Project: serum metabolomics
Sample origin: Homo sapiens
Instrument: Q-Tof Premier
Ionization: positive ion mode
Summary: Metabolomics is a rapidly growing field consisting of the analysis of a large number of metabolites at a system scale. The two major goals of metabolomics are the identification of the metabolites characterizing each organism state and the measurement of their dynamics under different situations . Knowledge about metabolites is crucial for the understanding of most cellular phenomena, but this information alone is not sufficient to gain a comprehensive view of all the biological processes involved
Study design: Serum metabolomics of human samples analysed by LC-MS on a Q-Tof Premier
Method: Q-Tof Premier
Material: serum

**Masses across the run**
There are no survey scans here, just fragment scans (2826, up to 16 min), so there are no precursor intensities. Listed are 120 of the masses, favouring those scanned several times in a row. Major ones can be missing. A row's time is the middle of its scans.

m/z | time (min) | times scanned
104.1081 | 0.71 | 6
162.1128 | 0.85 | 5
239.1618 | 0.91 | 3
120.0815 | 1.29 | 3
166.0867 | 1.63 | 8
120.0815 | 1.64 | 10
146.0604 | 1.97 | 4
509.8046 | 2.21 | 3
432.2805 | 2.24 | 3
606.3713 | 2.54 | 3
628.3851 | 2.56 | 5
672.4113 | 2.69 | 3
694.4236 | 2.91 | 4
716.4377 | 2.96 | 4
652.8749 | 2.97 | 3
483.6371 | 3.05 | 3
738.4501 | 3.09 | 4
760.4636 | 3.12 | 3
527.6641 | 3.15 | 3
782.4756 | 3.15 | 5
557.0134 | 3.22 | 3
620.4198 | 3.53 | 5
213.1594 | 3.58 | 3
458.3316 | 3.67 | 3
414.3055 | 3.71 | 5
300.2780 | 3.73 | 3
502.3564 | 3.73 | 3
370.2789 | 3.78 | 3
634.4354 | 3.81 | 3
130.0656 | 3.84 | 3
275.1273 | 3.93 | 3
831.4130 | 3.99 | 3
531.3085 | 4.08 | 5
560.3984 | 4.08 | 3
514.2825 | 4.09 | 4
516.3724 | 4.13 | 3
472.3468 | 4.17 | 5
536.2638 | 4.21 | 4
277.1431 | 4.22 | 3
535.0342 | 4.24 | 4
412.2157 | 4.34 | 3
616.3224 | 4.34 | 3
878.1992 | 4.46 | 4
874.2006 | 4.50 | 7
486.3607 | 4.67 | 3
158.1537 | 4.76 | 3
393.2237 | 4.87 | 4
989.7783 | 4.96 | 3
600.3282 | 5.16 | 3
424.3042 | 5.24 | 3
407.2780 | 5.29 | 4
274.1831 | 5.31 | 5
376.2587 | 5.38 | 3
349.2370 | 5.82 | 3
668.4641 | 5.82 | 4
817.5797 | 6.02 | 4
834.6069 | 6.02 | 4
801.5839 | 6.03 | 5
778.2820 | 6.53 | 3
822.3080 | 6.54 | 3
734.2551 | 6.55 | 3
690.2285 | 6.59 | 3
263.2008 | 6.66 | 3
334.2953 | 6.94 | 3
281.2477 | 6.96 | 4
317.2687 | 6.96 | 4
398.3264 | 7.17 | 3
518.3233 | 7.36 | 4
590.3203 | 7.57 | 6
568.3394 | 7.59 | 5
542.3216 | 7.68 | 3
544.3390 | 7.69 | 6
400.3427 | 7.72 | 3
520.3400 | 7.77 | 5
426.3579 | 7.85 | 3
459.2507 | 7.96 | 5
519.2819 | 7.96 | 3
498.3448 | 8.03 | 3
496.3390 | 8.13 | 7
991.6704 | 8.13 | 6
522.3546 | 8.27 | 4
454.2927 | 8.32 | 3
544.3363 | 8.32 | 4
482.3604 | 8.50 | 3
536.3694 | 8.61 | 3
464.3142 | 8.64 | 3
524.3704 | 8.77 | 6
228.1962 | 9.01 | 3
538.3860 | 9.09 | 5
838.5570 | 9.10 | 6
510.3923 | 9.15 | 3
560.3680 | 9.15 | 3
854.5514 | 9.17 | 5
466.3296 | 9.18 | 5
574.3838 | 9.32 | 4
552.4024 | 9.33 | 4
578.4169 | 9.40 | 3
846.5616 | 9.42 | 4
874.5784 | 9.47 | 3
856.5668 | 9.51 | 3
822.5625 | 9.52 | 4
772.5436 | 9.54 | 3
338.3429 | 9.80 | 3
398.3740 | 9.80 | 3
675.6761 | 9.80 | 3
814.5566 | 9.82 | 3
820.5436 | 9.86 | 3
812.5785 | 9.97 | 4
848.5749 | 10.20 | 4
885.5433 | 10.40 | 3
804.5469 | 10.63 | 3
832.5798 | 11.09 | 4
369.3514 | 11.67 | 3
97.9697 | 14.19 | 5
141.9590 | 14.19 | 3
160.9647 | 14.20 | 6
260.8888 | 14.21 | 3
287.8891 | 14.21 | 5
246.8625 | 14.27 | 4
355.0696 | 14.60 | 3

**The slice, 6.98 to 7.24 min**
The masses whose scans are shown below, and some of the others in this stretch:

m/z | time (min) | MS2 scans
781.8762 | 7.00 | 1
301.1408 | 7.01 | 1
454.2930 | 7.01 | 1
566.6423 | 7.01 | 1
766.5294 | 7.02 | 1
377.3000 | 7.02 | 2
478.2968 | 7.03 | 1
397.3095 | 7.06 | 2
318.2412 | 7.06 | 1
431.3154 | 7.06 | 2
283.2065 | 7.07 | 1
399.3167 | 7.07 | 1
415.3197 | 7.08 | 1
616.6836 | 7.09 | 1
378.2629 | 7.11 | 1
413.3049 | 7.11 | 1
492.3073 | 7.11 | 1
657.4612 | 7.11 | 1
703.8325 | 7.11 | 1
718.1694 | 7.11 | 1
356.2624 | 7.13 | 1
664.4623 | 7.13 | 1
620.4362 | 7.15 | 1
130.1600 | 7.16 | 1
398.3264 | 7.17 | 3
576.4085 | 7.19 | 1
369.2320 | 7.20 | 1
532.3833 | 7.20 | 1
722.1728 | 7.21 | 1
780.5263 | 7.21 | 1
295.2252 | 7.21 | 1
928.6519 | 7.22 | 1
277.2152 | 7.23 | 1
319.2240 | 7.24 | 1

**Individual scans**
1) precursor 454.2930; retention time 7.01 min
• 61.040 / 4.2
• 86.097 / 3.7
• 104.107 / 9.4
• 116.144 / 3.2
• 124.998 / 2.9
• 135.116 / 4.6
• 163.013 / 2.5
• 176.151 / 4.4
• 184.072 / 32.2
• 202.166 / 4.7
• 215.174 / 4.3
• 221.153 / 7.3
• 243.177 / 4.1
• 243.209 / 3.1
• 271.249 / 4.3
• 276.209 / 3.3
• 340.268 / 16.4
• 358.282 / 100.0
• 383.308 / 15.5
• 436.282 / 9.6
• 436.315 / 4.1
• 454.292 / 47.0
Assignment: Level 3: LPC 13:0 | C21H44NO7P | [M+H]+. Branching and the place of the chain on the backbone are not determined.
Peak formulas, by exact mass: m/z 454.292 C21H45NO7P+ (precursor); m/z 436.282 C21H43NO6P+ loss of H2O; m/z 243.177 C17H23O+; m/z 135.116 C10H15+; m/z 104.107 C5H14NO+

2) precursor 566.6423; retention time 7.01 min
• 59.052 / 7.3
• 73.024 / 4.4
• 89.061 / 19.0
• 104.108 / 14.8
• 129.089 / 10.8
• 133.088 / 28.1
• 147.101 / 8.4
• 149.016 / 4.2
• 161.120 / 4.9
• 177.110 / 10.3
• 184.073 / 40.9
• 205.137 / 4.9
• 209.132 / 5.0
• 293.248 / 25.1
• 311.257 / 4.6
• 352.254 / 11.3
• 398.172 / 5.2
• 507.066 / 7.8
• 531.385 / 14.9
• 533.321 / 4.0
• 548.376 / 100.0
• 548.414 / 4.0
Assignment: Fragments with one fitting formula: 104.108 C5H14NO+, 89.061 C4H9O2+. Often a marker: 89.061 (polyethylene glycol unit); isomers are possible.

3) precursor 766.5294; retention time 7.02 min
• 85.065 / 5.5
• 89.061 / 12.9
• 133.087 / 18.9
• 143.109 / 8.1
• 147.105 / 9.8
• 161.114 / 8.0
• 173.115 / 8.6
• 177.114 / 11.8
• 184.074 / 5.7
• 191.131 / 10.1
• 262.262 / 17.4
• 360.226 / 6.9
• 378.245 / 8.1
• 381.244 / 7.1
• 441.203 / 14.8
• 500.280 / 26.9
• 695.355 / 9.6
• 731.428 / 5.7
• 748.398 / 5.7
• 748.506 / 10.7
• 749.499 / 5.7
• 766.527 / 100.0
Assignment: Tentative composition C39H76NO13+.

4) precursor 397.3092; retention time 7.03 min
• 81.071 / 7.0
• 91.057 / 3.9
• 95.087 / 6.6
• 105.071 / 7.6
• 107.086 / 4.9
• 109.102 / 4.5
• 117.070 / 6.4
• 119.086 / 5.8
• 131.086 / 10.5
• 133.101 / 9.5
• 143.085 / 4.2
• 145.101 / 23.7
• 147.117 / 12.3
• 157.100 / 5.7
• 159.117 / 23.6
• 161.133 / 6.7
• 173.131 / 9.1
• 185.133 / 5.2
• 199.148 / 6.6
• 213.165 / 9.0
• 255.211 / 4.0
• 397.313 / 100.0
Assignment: The ion is C27H41O2+. (p = 1.00). Class: Steroids and steroid derivatives.
Peak formulas, by exact mass: m/z 397.313 C27H41O2+ (precursor); m/z 255.211 C19H27+; m/z 213.165 C16H21+; m/z 199.148 C15H19+; m/z 185.133 C14H17+; m/z 161.133 C12H17+; m/z 159.117 C12H15+; m/z 147.117 C11H15+; m/z 145.101 C11H13+; m/z 143.085 C11H11+; m/z 133.101 C10H13+; m/z 131.086 C10H11+; m/z 119.086 C9H11+; m/z 117.070 C9H9+; m/z 109.102 C8H13+; m/z 107.086 C8H11+; m/z 105.071 C8H9+; m/z 95.087 C7H11+; m/z 81.071 C6H9+

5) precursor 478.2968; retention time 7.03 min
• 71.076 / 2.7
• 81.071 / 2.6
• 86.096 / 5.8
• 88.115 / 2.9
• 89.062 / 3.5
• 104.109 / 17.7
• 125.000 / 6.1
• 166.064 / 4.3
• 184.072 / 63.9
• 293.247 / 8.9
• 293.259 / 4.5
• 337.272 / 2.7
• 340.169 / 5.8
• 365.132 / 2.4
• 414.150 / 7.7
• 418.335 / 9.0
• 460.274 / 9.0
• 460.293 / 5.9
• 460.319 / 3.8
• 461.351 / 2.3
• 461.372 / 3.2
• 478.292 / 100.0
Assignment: Tentative composition C23H45NO7P+. The call may need more than this one scan.

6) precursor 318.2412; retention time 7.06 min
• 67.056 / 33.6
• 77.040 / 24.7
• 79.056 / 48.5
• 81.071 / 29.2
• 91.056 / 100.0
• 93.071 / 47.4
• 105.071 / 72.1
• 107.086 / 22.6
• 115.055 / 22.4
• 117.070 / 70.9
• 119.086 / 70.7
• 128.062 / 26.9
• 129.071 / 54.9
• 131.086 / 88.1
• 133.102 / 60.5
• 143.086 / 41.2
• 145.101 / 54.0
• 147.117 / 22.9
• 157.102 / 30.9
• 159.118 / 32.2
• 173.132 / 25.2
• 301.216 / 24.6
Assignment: The ion is C20H32NO2+. (p = 0.95).
Peak formulas, by exact mass: m/z 301.216 C20H29O2+ loss of NH3; m/z 173.132 C13H17+; m/z 159.118 C12H15+; m/z 157.102 C12H13+; m/z 147.117 C11H15+; m/z 145.101 C11H13+; m/z 143.086 C11H11+; m/z 133.102 C10H13+; m/z 131.086 C10H11+; m/z 129.071 C10H9+; m/z 119.086 C9H11+; m/z 117.070 C9H9+; m/z 115.055 C9H7+; m/z 107.086 C8H11+; m/z 105.071 C8H9+; m/z 93.071 C7H9+; m/z 91.056 C7H7+; m/z 81.071 C6H9+

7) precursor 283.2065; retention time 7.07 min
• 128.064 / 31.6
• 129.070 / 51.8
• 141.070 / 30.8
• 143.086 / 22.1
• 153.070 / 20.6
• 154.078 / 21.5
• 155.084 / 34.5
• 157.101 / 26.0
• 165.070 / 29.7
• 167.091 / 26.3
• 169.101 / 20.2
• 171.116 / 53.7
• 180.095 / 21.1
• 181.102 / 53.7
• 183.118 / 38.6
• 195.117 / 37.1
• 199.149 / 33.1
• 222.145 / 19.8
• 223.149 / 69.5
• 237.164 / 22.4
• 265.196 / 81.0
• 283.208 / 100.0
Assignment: The ion is C20H27O+. (p = 1.00).
Peak formulas, by exact mass: m/z 283.208 C20H27O+ (precursor); m/z 265.196 C20H25+ loss of H2O; m/z 237.164 C18H21+ loss of C2H6O; m/z 223.149 C17H19+ loss of C3H8O; m/z 199.149 C15H19+ loss of C5H8O; m/z 195.117 C15H15+ loss of C5H12O; m/z 183.118 C14H15+; m/z 181.102 C14H13+; m/z 171.116 C13H15+; m/z 169.101 C13H13+; m/z 157.101 C12H13+; m/z 153.070 C12H9+; m/z 143.086 C11H11+; m/z 141.070 C11H9+; m/z 129.070 C10H9+

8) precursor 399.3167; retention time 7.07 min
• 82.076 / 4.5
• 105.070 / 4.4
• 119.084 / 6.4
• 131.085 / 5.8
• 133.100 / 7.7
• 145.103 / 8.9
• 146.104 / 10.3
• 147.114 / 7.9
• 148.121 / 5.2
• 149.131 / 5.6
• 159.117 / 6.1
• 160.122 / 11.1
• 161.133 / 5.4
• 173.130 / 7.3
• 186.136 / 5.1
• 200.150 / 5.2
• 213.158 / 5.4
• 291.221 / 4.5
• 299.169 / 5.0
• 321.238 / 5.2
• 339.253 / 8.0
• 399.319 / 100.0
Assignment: Tentative composition C27H41O2+. What was isolated is the M+2 isotope of that ion.

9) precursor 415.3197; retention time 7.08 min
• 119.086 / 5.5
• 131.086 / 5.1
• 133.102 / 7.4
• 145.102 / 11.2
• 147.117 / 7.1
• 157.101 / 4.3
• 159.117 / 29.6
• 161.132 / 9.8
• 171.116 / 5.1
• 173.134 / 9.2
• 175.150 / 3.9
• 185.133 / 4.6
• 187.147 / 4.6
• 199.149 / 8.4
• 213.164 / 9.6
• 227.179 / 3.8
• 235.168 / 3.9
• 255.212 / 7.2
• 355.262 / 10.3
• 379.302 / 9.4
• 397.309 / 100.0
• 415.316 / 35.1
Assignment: The ion is C27H43O3+. (p = 1.00). Class: Steroids and steroid derivatives.
Peak formulas, by exact mass: m/z 397.309 C27H41O2+ loss of H2O; m/z 379.302 C27H39O+ loss of 2 H2O; m/z 355.262 C24H35O2+ loss of C3H8O; m/z 255.212 C19H27+; m/z 213.164 C16H21+; m/z 199.149 C15H19+; m/z 187.147 C14H19+; m/z 185.133 C14H17+; m/z 173.134 C13H17+; m/z 171.116 C13H15+; m/z 161.132 C12H17+; m/z 159.117 C12H15+; m/z 157.101 C12H13+; m/z 147.117 C11H15+; m/z 145.102 C11H13+; m/z 133.102 C10H13+; m/z 131.086 C10H11+; m/z 119.086 C9H11+

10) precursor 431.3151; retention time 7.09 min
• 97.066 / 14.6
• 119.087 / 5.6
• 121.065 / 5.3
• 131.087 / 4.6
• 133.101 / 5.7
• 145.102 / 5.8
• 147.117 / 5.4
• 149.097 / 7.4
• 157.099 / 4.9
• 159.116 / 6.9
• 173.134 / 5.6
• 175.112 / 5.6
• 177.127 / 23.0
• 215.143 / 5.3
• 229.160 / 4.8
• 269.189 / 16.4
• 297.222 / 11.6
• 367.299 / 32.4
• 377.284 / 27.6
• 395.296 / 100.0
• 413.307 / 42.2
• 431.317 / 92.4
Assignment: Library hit: CC(CCCC(C)C1CCC2C3C(O)CC4=CC(=O)CCC4(C)C3CCC12C)C(=O)O; C27H42O4; [M+H]+. Alternative with the same formula: CC(CCCC(C)C1CCC2C3C(O)C=C4CC(=O)CCC4(C)C3CCC12C)C(=O)O.
Peak formulas, by exact mass: m/z 431.317 C27H43O4+ (precursor); m/z 413.307 C27H41O3+ loss of H2O; m/z 395.296 C27H39O2+ loss of 2 H2O; m/z 377.284 C27H37O+ loss of 3 H2O; m/z 367.299 C26H39O+ loss of CH2O2 + H2O; m/z 297.222 C21H29O+; m/z 269.189 C19H25O+; m/z 229.160 C16H21O+; m/z 215.143 C15H19O+; m/z 177.127 C12H17O+; m/z 175.112 C12H15O+; m/z 173.134 C13H17+; m/z 159.116 C12H15+; m/z 149.097 C10H13O+; m/z 147.117 C11H15+; m/z 145.102 C11H13+; m/z 133.101 C10H13+; m/z 119.087 C9H11+; m/z 97.066 C6H9O+

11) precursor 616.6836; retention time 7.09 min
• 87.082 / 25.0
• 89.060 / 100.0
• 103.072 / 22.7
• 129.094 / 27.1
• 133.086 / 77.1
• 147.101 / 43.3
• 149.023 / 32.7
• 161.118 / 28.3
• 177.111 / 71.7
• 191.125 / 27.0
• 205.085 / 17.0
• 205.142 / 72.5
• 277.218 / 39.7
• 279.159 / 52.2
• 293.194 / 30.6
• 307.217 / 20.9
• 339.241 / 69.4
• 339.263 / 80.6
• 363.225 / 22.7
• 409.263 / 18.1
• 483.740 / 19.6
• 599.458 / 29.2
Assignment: Fragments with one fitting formula: 89.060 C4H9O2+, 87.082 C5H11O+. Often a marker: 89.060 (polyethylene glycol unit); isomers are possible.

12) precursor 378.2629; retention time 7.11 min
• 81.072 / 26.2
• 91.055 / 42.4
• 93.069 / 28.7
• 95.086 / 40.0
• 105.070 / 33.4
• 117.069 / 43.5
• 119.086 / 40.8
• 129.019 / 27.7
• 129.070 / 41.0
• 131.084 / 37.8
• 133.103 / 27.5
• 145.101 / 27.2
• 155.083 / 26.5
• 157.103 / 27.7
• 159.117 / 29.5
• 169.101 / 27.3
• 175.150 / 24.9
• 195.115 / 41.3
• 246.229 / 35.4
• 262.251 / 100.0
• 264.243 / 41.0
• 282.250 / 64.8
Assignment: The ion is C22H36NO4+. (p = 0.99).
Peak formulas, by exact mass: m/z 175.150 C13H19+; m/z 169.101 C13H13+; m/z 159.117 C12H15+; m/z 157.103 C12H13+; m/z 145.101 C11H13+; m/z 129.070 C10H9+; m/z 129.019 C5H5O4+; m/z 119.086 C9H11+; m/z 117.069 C9H9+; m/z 105.070 C8H9+; m/z 95.086 C7H11+; m/z 93.069 C7H9+; m/z 91.055 C7H7+

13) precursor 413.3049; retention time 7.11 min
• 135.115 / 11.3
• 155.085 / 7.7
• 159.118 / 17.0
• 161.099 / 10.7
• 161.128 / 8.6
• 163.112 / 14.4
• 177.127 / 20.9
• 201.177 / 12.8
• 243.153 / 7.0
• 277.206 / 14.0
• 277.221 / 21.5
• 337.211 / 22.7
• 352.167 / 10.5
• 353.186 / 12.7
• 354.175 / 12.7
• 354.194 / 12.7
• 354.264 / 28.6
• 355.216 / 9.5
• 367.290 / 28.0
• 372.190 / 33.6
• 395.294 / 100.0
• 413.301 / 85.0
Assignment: Precursor loses H2O to 395.294. Fragments with one fitting formula: 159.118 C12H15+.

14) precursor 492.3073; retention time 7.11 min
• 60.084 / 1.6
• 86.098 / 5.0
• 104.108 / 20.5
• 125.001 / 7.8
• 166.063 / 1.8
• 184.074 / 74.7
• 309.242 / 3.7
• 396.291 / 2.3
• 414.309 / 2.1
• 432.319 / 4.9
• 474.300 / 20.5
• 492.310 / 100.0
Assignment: Lipid: LPC 16:2 (C24H46NO7P, [M+H]+).
Peak formulas, by exact mass: m/z 492.310 C24H47NO7P+ (precursor); m/z 474.300 C24H45NO6P+ loss of H2O; m/z 309.242 C19H33O3+; m/z 184.074 C5H15NO4P+; m/z 125.001 C2H6O4P+; m/z 104.108 C5H14NO+; m/z 86.098 C5H12N+

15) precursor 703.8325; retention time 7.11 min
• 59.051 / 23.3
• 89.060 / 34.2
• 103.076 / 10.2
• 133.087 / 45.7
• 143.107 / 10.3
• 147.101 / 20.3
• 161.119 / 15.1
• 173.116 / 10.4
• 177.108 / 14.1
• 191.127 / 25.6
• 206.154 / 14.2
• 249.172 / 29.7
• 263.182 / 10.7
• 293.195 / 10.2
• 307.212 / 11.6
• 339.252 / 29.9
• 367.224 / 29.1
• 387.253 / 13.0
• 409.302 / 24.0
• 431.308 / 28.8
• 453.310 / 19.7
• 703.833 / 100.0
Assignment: Fragments with one fitting formula: 89.060 C4H9O2+. Often a marker: 89.060 (polyethylene glycol unit); isomers are possible.

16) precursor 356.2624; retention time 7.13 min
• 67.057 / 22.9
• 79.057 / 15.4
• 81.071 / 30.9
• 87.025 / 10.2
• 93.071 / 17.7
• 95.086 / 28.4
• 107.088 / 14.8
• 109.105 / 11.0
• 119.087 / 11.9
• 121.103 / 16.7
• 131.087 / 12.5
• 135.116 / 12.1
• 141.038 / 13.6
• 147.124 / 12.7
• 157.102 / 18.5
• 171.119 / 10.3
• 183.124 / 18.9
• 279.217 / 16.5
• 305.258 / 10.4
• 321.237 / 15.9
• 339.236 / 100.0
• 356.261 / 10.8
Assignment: Formula candidates: C20H38NO2S+ 0.24. Precursor loses NH3 to 339.236. Fragments with one fitting formula: 157.102 C12H13+, 147.124 C5H15N4O+, 131.087 C10H11+, 121.103 C9H13+, 119.087 C9H11+, 95.086 C7H11+, 93.071 C7H9+, 81.071 C6H9+.

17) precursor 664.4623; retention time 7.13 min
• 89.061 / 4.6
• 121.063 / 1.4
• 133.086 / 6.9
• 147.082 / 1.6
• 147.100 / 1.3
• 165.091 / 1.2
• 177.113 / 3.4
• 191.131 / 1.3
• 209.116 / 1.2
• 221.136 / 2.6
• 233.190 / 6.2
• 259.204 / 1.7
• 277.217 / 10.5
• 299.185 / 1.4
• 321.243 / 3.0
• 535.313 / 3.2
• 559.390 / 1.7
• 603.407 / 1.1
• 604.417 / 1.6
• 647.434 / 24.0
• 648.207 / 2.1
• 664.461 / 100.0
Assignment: Likely formula C34H62O11 ([M+NH4]+, ion C34H66NO11+). (p = 0.91). Class: Benzene and substituted derivatives.
Peak formulas, by exact mass: m/z 664.461 C34H66NO11+ (precursor); m/z 647.434 C34H63O11+ loss of NH3; m/z 535.313 C26H47O11+; m/z 321.243 C20H33O3+; m/z 299.185 C16H27O5+; m/z 277.217 C18H29O2+; m/z 259.204 C18H27O+; m/z 233.190 C16H25O+; m/z 177.113 C8H17O4+; m/z 165.091 C10H13O2+; m/z 147.082 C10H11O+; m/z 133.086 C6H13O3+; m/z 89.061 C4H9O2+
Possible structures for C34H62O11 [M+NH4]+ (probability): Oxtoxynol-10, CC(C)(C)CC(C)(C)c1ccc(OCCOCCOCCOCCOCCOCCOCCOCCOCCOCCO)cc1 (48%); not listed (52%)

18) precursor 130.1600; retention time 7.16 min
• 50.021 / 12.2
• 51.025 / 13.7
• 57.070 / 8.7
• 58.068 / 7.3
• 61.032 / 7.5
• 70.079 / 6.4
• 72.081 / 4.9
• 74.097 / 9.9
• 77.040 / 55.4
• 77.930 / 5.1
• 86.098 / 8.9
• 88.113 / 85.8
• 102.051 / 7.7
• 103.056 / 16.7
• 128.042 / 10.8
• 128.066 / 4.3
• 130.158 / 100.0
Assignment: Tentative composition C8H20N+.

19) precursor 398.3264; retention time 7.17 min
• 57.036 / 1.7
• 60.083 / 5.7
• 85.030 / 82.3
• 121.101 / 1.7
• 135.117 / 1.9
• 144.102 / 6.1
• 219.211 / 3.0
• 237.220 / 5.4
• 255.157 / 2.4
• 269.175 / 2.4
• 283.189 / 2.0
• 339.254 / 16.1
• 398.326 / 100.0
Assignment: CAR 16:1, C23H43NO4, [M+H]+; acylcarnitine by its class-specific fragments.
Peak formulas, by exact mass: m/z 398.326 C23H44NO4+ (precursor); m/z 339.254 C20H35O4+ loss of C3H9N; m/z 237.220 C16H29O+; m/z 144.102 C7H14NO2+; m/z 85.030 C4H5O2+

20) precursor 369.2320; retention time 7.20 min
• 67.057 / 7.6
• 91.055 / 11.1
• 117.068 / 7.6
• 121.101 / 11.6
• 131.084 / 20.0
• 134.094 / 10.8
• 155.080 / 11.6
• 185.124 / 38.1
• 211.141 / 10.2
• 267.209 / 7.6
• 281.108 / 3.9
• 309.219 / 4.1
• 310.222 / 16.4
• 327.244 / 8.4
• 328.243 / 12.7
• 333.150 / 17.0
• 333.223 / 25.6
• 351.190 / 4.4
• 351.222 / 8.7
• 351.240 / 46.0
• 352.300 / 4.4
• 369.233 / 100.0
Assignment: Precursor loses H2O to 351.222. Fragments with one fitting formula: 91.055 C7H7+. Often a marker: 91.055 (benzyl or tropylium); isomers are possible.

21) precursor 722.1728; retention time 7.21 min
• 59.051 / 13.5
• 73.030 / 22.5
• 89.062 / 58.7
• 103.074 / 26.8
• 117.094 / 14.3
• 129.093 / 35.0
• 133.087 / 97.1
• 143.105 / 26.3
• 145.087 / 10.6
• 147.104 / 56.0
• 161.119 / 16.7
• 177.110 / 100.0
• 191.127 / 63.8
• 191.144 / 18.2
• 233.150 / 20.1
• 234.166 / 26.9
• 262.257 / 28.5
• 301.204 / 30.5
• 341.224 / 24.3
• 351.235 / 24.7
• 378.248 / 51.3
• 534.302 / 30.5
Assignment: Fragments with one fitting formula: 73.030 C3H5O2+, 59.051 C3H7O+.

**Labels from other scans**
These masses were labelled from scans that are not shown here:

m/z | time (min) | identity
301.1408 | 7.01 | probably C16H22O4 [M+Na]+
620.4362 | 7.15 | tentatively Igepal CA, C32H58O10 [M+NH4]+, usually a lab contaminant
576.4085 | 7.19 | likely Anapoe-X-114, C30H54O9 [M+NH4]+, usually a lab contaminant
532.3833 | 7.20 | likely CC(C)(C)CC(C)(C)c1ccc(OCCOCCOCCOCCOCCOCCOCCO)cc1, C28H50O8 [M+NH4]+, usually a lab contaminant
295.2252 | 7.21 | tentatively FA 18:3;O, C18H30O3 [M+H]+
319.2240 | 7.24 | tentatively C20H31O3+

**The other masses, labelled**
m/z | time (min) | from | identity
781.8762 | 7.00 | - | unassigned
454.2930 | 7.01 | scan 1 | LPC 13:0, C21H44NO7P [M+H]+
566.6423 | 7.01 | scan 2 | unassigned
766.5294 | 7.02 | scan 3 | tentatively C39H76NO13+
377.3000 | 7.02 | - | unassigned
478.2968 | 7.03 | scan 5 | tentatively C23H45NO7P+
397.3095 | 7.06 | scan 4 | C27H41O2+
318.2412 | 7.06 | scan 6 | C20H32NO2+
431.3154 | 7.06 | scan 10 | putatively CC(CCCC(C)C1CCC2C3C(O)CC4=CC(=O)CCC4(C)C3CCC12C)C(=O)O or an isomer, C27H42O4 [M+H]+
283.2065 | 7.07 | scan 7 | C20H27O+
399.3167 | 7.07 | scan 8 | perhaps an isotope peak of C27H41O2+
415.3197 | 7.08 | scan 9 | C27H43O3+
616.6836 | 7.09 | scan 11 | unassigned
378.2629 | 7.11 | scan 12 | C22H36NO4+
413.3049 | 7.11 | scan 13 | unassigned
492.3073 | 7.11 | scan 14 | LPC 16:2, C24H46NO7P [M+H]+
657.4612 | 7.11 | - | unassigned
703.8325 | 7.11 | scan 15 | unassigned
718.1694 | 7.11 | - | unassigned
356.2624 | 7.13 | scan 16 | unassigned
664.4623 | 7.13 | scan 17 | probably C34H62O11 [M+NH4]+
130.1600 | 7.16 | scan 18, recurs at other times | tentatively C8H20N+ (perhaps background, or a peak's tail)
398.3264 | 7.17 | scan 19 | CAR 16:1, C23H43NO4 [M+H]+
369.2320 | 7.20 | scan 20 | unassigned
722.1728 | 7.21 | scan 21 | unassigned
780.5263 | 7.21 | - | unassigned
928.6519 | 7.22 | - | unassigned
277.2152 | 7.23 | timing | probably [M+H-H2O]+ of the molecule that gives 295.2252 (tentatively FA 18:3;O)

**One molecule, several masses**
- At 7.21 min, 2 masses probably come from one molecule, tentatively FA 18:3;O (C18H30O3): 295.2252 [M+H]+ and 277.2152 [M+H-H2O]+.